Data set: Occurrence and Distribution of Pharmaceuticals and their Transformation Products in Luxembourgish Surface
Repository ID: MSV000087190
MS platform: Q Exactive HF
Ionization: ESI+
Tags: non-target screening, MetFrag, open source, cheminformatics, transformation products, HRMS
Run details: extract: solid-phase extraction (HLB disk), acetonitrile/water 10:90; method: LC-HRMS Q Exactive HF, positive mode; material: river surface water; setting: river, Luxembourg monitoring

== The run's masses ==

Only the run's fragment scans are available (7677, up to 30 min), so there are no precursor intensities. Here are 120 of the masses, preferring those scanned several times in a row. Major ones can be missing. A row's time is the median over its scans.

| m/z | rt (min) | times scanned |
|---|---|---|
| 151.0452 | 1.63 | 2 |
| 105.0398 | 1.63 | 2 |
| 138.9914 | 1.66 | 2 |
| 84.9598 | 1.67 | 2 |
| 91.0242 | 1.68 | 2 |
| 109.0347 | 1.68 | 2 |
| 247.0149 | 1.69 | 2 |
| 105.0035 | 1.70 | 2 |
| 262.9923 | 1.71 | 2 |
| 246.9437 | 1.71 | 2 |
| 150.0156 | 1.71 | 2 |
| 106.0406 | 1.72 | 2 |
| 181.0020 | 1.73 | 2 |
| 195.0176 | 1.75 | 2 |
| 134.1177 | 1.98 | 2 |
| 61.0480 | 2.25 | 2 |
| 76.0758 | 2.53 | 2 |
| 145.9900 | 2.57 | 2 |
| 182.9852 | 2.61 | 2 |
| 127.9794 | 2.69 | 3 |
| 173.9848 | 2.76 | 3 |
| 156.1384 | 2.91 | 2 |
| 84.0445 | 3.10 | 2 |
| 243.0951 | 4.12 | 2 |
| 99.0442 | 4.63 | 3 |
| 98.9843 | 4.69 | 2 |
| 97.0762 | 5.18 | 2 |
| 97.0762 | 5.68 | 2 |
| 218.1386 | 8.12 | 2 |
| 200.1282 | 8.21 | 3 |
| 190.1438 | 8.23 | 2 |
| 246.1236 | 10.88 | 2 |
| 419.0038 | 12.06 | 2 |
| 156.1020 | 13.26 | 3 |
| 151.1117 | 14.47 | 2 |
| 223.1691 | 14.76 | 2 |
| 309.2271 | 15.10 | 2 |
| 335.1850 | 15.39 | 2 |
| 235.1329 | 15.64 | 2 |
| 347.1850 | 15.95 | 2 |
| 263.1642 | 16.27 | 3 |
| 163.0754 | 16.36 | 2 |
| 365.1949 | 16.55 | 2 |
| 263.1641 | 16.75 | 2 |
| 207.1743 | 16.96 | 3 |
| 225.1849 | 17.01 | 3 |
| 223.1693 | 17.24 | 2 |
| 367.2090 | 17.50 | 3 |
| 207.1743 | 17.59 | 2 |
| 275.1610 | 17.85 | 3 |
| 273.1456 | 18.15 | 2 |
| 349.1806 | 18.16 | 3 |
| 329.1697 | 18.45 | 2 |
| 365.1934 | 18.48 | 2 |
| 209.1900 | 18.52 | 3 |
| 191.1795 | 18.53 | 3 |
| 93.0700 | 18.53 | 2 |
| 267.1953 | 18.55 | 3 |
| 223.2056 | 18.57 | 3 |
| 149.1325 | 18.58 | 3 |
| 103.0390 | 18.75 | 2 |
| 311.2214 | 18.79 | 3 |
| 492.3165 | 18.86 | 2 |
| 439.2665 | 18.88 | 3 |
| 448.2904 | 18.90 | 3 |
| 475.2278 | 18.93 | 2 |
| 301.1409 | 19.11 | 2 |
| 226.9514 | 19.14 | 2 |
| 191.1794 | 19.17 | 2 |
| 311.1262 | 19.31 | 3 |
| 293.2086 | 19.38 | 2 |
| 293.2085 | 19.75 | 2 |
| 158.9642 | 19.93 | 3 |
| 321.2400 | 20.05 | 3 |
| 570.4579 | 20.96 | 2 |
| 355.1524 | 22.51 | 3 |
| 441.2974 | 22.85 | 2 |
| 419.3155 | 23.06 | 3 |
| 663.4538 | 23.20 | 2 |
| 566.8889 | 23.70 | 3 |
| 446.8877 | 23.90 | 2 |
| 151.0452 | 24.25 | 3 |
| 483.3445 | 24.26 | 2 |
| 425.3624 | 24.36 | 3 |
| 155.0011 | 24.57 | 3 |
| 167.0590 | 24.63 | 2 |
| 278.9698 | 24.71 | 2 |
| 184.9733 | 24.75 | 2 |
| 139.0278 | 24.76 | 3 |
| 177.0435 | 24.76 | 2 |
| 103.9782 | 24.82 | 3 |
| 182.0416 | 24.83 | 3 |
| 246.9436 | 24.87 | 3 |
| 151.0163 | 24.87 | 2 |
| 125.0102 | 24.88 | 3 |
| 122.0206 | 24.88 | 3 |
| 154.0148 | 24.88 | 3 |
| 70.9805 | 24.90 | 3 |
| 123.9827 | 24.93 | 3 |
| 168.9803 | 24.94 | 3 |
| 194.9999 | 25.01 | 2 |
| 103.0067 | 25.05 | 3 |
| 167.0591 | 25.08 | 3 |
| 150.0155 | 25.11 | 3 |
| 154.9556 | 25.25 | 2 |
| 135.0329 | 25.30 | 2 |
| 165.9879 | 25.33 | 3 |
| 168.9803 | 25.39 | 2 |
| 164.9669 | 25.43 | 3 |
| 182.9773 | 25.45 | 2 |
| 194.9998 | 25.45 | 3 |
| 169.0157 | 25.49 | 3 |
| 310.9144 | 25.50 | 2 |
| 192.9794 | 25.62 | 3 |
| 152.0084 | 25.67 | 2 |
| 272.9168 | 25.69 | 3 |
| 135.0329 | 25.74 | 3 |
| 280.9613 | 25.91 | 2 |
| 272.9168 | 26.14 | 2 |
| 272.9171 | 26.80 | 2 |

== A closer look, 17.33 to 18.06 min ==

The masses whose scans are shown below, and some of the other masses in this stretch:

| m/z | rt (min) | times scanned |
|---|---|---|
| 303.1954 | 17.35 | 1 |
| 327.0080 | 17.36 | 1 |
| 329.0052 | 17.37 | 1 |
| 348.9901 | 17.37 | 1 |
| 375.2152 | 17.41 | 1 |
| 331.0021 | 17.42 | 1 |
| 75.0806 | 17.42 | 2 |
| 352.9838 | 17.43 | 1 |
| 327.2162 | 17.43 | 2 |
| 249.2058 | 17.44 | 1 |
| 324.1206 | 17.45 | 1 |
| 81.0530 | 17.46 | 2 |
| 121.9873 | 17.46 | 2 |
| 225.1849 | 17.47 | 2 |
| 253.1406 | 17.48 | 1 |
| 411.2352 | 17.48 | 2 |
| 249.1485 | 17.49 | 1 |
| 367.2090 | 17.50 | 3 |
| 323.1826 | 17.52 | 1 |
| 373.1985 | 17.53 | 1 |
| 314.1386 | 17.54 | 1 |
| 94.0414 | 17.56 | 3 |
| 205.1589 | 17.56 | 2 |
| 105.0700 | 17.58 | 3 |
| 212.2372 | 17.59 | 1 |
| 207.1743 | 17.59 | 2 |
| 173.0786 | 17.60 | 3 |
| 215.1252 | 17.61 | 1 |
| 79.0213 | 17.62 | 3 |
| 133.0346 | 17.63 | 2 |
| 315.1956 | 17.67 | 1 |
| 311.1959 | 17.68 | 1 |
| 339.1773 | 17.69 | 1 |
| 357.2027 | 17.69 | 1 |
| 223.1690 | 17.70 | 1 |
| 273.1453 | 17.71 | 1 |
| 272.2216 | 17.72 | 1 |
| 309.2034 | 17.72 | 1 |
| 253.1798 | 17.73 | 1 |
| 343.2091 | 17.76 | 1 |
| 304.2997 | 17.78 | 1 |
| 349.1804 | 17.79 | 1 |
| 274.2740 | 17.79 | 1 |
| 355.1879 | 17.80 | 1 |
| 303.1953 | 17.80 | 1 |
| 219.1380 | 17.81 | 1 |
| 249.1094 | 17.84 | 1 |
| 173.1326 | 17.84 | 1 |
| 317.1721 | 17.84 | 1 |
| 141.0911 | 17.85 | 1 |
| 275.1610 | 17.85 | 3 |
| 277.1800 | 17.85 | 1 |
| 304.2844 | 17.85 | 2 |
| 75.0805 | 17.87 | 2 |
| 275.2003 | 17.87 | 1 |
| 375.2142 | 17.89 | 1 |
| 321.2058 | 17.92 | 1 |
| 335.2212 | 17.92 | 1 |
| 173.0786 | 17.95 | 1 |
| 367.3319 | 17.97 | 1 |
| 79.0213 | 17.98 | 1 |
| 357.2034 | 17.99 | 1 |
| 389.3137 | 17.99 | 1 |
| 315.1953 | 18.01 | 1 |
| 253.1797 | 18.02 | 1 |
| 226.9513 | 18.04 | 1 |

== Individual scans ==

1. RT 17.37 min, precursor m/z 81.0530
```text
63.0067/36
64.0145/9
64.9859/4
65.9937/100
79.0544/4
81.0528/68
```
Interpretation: Tentative composition C5H6N+. What was isolated is the M+1 isotope of that ion.

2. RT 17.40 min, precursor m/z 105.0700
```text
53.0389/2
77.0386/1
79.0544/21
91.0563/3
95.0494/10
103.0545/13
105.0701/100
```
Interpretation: The ion is C8H9+.

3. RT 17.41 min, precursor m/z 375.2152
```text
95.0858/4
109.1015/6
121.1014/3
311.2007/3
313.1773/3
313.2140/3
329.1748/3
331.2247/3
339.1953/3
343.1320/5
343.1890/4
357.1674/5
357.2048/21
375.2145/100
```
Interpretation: Tentative composition C20H32NaO5+.
Peak assignments:
m/z 95.0858 C7H11+
m/z 109.1015 C8H13+
m/z 121.1014 C9H13+
m/z 313.1773 C18H26NaO3+
m/z 313.2140 C19H30NaO2+
m/z 331.2247 C19H32NaO3+
m/z 343.1890 C19H28NaO4+
m/z 357.2048 C20H30NaO4+
m/z 375.2145 precursor

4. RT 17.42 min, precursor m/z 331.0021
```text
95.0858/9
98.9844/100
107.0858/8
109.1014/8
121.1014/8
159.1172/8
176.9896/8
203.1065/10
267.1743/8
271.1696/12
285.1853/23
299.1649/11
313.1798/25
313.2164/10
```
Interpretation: Fragments with one fitting formula: 121.1014 C9H13+, 109.1014 C8H13+, 107.0858 C8H11+, 95.0858 C7H11+. No formula scored well. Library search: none.

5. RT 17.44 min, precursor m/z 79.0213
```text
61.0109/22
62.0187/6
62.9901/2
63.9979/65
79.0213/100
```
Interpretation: Best structure, with high confidence: Dimethyl sulfoxide, C[S+](C)[O-] (C2H6OS, [M+H]+).
Peak assignments:
m/z 61.0109 C2H5S+
m/z 79.0213 precursor
Chance of each structure for C2H6OS [M+H]+:
Dimethyl sulfoxide, C[S+](C)[O-]: 90%
other: 10%

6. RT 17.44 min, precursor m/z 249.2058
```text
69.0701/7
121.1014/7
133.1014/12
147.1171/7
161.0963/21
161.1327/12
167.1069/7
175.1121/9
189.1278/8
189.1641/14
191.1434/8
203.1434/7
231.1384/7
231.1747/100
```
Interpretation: Tentative composition C13H29O4+. The call may need more than this one scan. Much of the strong signal is not assigned to this ion.

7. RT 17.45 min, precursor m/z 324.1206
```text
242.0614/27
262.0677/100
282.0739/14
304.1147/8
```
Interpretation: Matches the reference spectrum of Flutolanil. Formula C17H16F3NO2, ion [M+H]+, structure c1c(NC(=O)c2ccccc2C(F)(F)F)cccc1OC(C)C.
Peak assignments:
m/z 262.0677 C14H10F2NO2+
m/z 282.0739 C14H11F3NO2+
m/z 304.1147 C17H16F2NO2+

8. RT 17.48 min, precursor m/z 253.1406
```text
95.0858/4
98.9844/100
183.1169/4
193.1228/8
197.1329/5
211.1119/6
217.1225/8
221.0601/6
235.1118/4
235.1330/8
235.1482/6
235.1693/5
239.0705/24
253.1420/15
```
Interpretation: Tentative composition C12H22NaO4+. This scan alone may not settle the call.
Peak assignments:
m/z 95.0858 C7H11+
m/z 193.1228 C12H17O2+
m/z 253.1420 precursor
Chance of each structure for C12H22O4 [M+Na]+:
Dodecanedioic acid, O=C(O)CCCCCCCCCCC(=O)O: 33%
11-methoxy-11-oxoundecanoic acid, COC(=O)CCCCCCCCCC(=O)O: 3%
other: 64%

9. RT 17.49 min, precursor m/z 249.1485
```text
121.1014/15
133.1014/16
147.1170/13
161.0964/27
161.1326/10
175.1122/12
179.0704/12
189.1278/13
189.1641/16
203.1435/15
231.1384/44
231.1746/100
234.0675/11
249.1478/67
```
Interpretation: C15H21O3+; most likely C15H20O3 as [M+H]+. No structure assigned. Likely class: Prenol lipids.
Peak assignments:
m/z 121.1014 C9H13+
m/z 133.1014 C10H13+
m/z 147.1170 C11H15+
m/z 161.0964 C11H13O+
m/z 161.1326 C12H17+
m/z 175.1122 C12H15O+
m/z 179.0704 C10H11O3+
m/z 189.1278 C13H17O+
m/z 203.1435 C14H19O+
m/z 231.1384 C15H19O2+
m/z 249.1478 precursor

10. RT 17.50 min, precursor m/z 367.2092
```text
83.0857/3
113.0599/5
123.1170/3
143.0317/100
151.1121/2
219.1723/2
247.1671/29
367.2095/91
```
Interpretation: C18H32NaO6+; most likely C18H32O6 as [M+Na]+. No structure assigned.
Peak assignments:
m/z 113.0599 C6H9O2+
m/z 143.0317 C4H8NaO4+
m/z 247.1671 C14H24NaO2+
m/z 367.2095 precursor

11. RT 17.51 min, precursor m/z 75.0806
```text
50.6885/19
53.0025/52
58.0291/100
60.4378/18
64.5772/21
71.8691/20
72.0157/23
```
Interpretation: Tentative composition C4H11O+.

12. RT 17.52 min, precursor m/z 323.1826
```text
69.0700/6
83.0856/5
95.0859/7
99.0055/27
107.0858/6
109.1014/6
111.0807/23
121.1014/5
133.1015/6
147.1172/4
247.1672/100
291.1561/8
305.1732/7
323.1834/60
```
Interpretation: C16H28NaO5+; most likely C16H28O5 as [M+Na]+. No structure assigned.
Peak assignments:
m/z 69.0700 C5H9+
m/z 83.0856 C6H11+
m/z 95.0859 C7H11+
m/z 99.0055 C2H4NaO3+
m/z 107.0858 C8H11+
m/z 109.1014 C8H13+
m/z 111.0807 C7H11O+
m/z 121.1014 C9H13+
m/z 133.1015 C10H13+
m/z 147.1172 C11H15+
m/z 247.1672 C14H24NaO2+
m/z 291.1561 C15H24NaO4+
m/z 305.1732 C16H26NaO4+
m/z 323.1834 precursor

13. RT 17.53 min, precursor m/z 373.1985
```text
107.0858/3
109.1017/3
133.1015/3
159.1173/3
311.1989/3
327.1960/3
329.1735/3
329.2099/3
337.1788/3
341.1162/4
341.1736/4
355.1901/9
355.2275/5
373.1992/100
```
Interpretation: The ion is C20H30NaO5+.
Peak assignments:
m/z 107.0858 C8H11+
m/z 109.1017 C8H13+
m/z 133.1015 C10H13+
m/z 159.1173 C12H15+
m/z 311.1989 C19H28NaO2+
m/z 329.1735 C18H26NaO4+
m/z 329.2099 C19H30NaO3+
m/z 341.1736 C19H26NaO4+
m/z 355.1901 C20H28NaO4+
m/z 373.1992 precursor
Chance of each structure for C20H30O5 [M+Na]+:
Andrographolide, C=C1CCC2C(C)(CO)C(O)CCC2(C)C1CC=C1C(=O)OCC1O: 35%
other: 65%

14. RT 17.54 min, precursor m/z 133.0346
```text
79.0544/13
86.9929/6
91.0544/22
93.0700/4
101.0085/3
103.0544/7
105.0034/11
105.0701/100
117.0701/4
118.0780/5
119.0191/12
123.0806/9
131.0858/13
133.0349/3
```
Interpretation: Probably not a sample metabolite as such: magnesium adduct ion, MgC3H9O4+. This scan alone may not settle the call.

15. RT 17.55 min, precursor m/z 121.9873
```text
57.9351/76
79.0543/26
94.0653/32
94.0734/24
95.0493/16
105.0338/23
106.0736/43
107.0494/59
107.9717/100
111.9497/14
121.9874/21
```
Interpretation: Reads as inorganic or metal-containing ion. This scan alone may not settle the call.

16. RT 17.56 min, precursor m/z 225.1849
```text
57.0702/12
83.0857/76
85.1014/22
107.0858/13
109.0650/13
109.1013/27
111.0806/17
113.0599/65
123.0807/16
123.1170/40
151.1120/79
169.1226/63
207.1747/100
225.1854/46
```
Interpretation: C14H25O2+; most likely C14H24O2 as [M+H]+. No structure assigned.
Peak assignments:
m/z 57.0702 C4H9+
m/z 83.0857 C6H11+
m/z 85.1014 C6H13+
m/z 107.0858 C8H11+
m/z 109.0650 C7H9O+
m/z 109.1013 C8H13+
m/z 111.0806 C7H11O+
m/z 113.0599 C6H9O2+
m/z 123.0807 C8H11O+
m/z 123.1170 C9H15+
m/z 151.1120 C10H15O+
m/z 169.1226 C10H17O2+
m/z 207.1747 C14H23O+
m/z 225.1854 precursor

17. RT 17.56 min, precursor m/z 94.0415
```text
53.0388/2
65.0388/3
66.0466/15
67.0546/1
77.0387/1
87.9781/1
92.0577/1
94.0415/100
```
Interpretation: Precursor loses CO to 66.0466. Fragments with one fitting formula: 77.0387 C6H5+, 65.0388 C5H5+, 53.0388 C4H5+. No formula scored well. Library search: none.

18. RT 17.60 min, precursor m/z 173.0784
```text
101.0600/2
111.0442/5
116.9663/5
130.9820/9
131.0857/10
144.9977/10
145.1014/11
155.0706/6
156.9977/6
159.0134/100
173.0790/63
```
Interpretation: Tentative composition C6H14NaO4+. This ion alone may not settle the call.

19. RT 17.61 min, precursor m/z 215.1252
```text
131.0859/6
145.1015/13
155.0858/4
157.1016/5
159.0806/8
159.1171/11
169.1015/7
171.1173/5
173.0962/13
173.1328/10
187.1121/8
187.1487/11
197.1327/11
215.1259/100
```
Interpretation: No formula scored well. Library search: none.

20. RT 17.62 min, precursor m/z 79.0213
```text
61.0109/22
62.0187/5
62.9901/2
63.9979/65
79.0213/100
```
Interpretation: Best structure, with high confidence: Dimethyl sulfoxide, C[S+](C)[O-] (C2H6OS, [M+H]+).
Peak assignments:
m/z 61.0109 C2H5S+
m/z 79.0213 precursor
Chance of each structure for C2H6OS [M+H]+:
Dimethyl sulfoxide, C[S+](C)[O-]: 90%
other: 10%

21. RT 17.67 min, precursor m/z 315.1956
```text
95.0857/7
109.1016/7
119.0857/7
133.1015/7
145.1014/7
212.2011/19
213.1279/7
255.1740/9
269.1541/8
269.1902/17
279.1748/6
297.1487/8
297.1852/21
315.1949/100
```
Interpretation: The ion is C20H27O3+.
Peak assignments:
m/z 95.0857 C7H11+
m/z 109.1016 C8H13+
m/z 119.0857 C9H11+
m/z 133.1015 C10H13+
m/z 145.1014 C11H13+
m/z 213.1279 C15H17O+
m/z 255.1740 C18H23O+
m/z 269.1541 C18H21O2+
m/z 269.1902 C19H25O+
m/z 279.1748 C20H23O+
m/z 297.1852 C20H25O2+
m/z 315.1949 precursor

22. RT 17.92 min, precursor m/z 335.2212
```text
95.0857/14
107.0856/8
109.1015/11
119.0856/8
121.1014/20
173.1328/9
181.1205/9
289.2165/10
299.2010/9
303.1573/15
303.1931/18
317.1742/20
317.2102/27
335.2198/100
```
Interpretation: Precursor loses H2O to 317.2102, 2 H2O to 299.2010, CH2O2 to 289.2165. Fragments with one fitting formula: 173.1328 C13H17+, 121.1014 C9H13+, 119.0856 C9H11+, 109.1015 C8H13+, 107.0856 C8H11+, 95.0857 C7H11+. No formula scored well. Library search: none.

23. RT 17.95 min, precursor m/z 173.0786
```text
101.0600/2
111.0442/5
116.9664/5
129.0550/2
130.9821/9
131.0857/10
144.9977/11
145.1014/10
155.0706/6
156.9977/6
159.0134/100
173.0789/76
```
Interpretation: Tentative composition C6H14NaO4+. This ion alone may not settle the call.

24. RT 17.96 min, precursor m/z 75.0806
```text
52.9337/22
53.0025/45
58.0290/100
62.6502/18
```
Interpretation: The ion is C4H11O+. This scan alone may not settle the call.

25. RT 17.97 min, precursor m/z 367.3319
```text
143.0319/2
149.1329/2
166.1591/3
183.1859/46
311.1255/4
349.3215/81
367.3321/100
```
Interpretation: [M+H]+ of C22H42N2O2, probably 1,13-diazacyclotetracosane-2,14-dione, O=C1CCCCCCCCCCNC(=O)CCCCCCCCCCN1. Likely class: Lactams.
Peak assignments:
m/z 183.1859 C11H23N2+
m/z 349.3215 C22H41N2O+
m/z 367.3321 precursor
Chance of each structure for C22H42N2O2 [M+H]+:
1,13-diazacyclotetracosane-2,14-dione, O=C1CCCCCCCCCCNC(=O)CCCCCCCCCCN1: 77%
other: 23%

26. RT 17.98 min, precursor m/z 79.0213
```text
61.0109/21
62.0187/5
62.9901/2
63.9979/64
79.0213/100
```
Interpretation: Best structure, with high confidence: Dimethyl sulfoxide, C[S+](C)[O-] (C2H6OS, [M+H]+).
Peak assignments:
m/z 61.0109 C2H5S+
m/z 79.0213 precursor
Chance of each structure for C2H6OS [M+H]+:
Dimethyl sulfoxide, C[S+](C)[O-]: 90%
other: 10%

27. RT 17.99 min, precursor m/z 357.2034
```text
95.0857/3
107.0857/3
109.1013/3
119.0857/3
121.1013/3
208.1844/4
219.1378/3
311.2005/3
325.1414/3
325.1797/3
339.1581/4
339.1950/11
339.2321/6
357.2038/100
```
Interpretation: C20H30NaO4+; most likely C20H30O4 as [M+Na]+. No structure assigned.
Peak assignments:
m/z 95.0857 C7H11+
m/z 107.0857 C8H11+
m/z 109.1013 C8H13+
m/z 119.0857 C9H11+
m/z 121.1013 C9H13+
m/z 219.1378 C14H19O2+
m/z 339.1950 C20H28NaO3+
m/z 357.2038 precursor

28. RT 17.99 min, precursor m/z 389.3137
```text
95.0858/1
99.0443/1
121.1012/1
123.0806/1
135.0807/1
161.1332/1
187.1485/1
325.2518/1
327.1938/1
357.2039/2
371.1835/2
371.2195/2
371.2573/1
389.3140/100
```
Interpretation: Appears at about the same time as scan 25, and together they fit one molecule, C22H42N2O2, as [M+H]+ there and [M+Na]+ here. That would make the ion C22H42N2NaO2+.
Peak assignments:
m/z 95.0858 C7H11+
m/z 99.0443 C5H7O2+
m/z 121.1012 C9H13+
m/z 123.0806 C8H11O+
m/z 135.0807 C9H11O+
m/z 161.1332 C12H17+
m/z 187.1485 C14H19+
m/z 389.3140 precursor

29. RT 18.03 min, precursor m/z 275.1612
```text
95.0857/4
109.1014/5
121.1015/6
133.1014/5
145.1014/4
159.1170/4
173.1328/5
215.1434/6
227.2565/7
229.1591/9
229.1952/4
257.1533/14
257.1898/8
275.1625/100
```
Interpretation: The ion is C15H24NaO3+. This ion alone may not settle the call.
Peak assignments:
m/z 95.0857 C7H11+
m/z 109.1014 C8H13+
m/z 121.1015 C9H13+
m/z 133.1014 C10H13+
m/z 145.1014 C11H13+
m/z 159.1170 C12H15+
m/z 173.1328 C13H17+
m/z 215.1434 C15H19O+
m/z 275.1625 precursor

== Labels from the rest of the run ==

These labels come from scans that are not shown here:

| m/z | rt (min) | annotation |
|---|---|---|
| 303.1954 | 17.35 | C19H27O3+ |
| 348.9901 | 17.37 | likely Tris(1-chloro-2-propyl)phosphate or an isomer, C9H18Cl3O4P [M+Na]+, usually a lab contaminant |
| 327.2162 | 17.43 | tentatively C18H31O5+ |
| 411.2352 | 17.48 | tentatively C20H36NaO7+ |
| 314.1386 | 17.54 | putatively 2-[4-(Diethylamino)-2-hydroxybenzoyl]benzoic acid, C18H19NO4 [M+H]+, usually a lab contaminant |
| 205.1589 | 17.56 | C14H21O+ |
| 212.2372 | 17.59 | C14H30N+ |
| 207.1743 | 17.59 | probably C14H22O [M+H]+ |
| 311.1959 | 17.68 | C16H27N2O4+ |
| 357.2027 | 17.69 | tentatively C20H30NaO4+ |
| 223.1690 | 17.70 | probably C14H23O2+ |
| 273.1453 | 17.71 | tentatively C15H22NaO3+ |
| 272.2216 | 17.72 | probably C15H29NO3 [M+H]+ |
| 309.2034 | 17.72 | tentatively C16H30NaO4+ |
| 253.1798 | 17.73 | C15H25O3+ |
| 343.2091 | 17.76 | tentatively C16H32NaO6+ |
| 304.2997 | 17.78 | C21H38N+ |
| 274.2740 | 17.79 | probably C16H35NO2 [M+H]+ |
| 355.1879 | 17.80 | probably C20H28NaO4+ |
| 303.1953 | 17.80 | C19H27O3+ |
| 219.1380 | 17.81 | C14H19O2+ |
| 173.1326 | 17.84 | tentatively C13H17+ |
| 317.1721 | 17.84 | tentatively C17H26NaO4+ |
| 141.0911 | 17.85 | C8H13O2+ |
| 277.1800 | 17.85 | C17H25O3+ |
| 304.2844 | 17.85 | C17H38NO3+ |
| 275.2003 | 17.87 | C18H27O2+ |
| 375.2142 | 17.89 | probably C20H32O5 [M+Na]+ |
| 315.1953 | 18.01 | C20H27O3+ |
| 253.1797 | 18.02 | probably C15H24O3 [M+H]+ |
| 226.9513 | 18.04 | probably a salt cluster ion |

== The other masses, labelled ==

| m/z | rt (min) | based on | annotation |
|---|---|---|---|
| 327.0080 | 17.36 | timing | probably [M+H]+ of the molecule that gives 348.9901 (likely Tris(1-chloro-2-propyl)phosphate or an isomer), usually a lab contaminant |
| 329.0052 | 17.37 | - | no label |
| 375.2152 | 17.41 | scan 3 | tentatively C20H32NaO5+ |
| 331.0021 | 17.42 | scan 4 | no label |
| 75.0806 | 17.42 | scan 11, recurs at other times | tentatively C4H11O+ (perhaps background, or a peak's tail) |
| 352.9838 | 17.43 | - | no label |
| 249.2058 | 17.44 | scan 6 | tentatively C13H29O4+ (the spectrum may be mixed) |
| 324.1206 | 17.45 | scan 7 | putatively Flutolanil, C17H16F3NO2 [M+H]+ |
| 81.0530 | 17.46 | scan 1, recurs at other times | perhaps an isotope peak of C5H6N+ (perhaps background, or a peak's tail) |
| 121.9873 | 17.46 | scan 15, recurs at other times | probably an inorganic or metal-containing ion (perhaps background, or a peak's tail) |
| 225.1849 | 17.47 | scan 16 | probably C14H24O2 [M+H]+ |
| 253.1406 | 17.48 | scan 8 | tentatively C12H22NaO4+ |
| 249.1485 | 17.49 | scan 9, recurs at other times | probably C15H20O3 [M+H]+ (perhaps background, or a peak's tail) |
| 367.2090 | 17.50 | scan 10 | probably C18H32O6 [M+Na]+ |
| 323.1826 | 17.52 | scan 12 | probably C16H28O5 [M+Na]+ |
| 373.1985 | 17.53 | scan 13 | C20H30NaO5+ |
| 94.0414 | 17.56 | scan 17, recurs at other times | no label (perhaps background, or a peak's tail) |
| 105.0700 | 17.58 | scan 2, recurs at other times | probably C8H9+ (perhaps background, or a peak's tail) |
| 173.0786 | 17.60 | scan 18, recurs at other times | tentatively C6H14NaO4+ (perhaps background, or a peak's tail) |
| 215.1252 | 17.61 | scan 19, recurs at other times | no label (perhaps background, or a peak's tail) |
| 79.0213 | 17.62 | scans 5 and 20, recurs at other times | Dimethyl sulfoxide, C2H6OS [M+H]+, usually a lab contaminant (perhaps background, or a peak's tail) |
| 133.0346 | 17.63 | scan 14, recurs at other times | probably a magnesium adduct ion (perhaps background, or a peak's tail) |
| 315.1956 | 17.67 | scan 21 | C20H27O3+ |
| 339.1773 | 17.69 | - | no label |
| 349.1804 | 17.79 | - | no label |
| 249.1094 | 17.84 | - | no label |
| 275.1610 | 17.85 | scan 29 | probably C15H24NaO3+ |
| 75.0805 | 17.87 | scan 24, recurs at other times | probably C4H11O+ (perhaps background, or a peak's tail) |
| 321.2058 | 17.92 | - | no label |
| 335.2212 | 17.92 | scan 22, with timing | probably [M+H]+ of the molecule that gives 357.2034 (C20H30O4) |
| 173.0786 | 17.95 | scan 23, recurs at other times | tentatively C6H14NaO4+ (perhaps background, or a peak's tail) |
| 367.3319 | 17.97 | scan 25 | likely 1,13-diazacyclotetracosane-2,14-dione, C22H42N2O2 [M+H]+, usually a lab contaminant |
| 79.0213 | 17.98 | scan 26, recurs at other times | Dimethyl sulfoxide, C2H6OS [M+H]+, usually a lab contaminant (perhaps background, or a peak's tail) |
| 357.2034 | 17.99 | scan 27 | probably C20H30O4 [M+Na]+ |
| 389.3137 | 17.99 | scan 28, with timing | probably [M+Na]+ of the molecule that gives 367.3319 (likely 1,13-diazacyclotetracosane-2,14-dione), usually a lab contaminant |

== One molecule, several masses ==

- At 17.37 min, 2 masses probably come from one molecule, likely Tris(1-chloro-2-propyl)phosphate or an isomer (C9H18Cl3O4P), usually a lab contaminant: 348.9901 [M+Na]+ and 327.0080 [M+H]+.
- At 17.97 min, 2 masses probably come from one molecule, likely 1,13-diazacyclotetracosane-2,14-dione (C22H42N2O2), usually a lab contaminant: 367.3319 [M+H]+ and 389.3137 [M+Na]+.
- At 17.99 min, 2 masses probably come from one molecule, C20H30O4: 357.2034 [M+Na]+ and 335.2212 [M+H]+.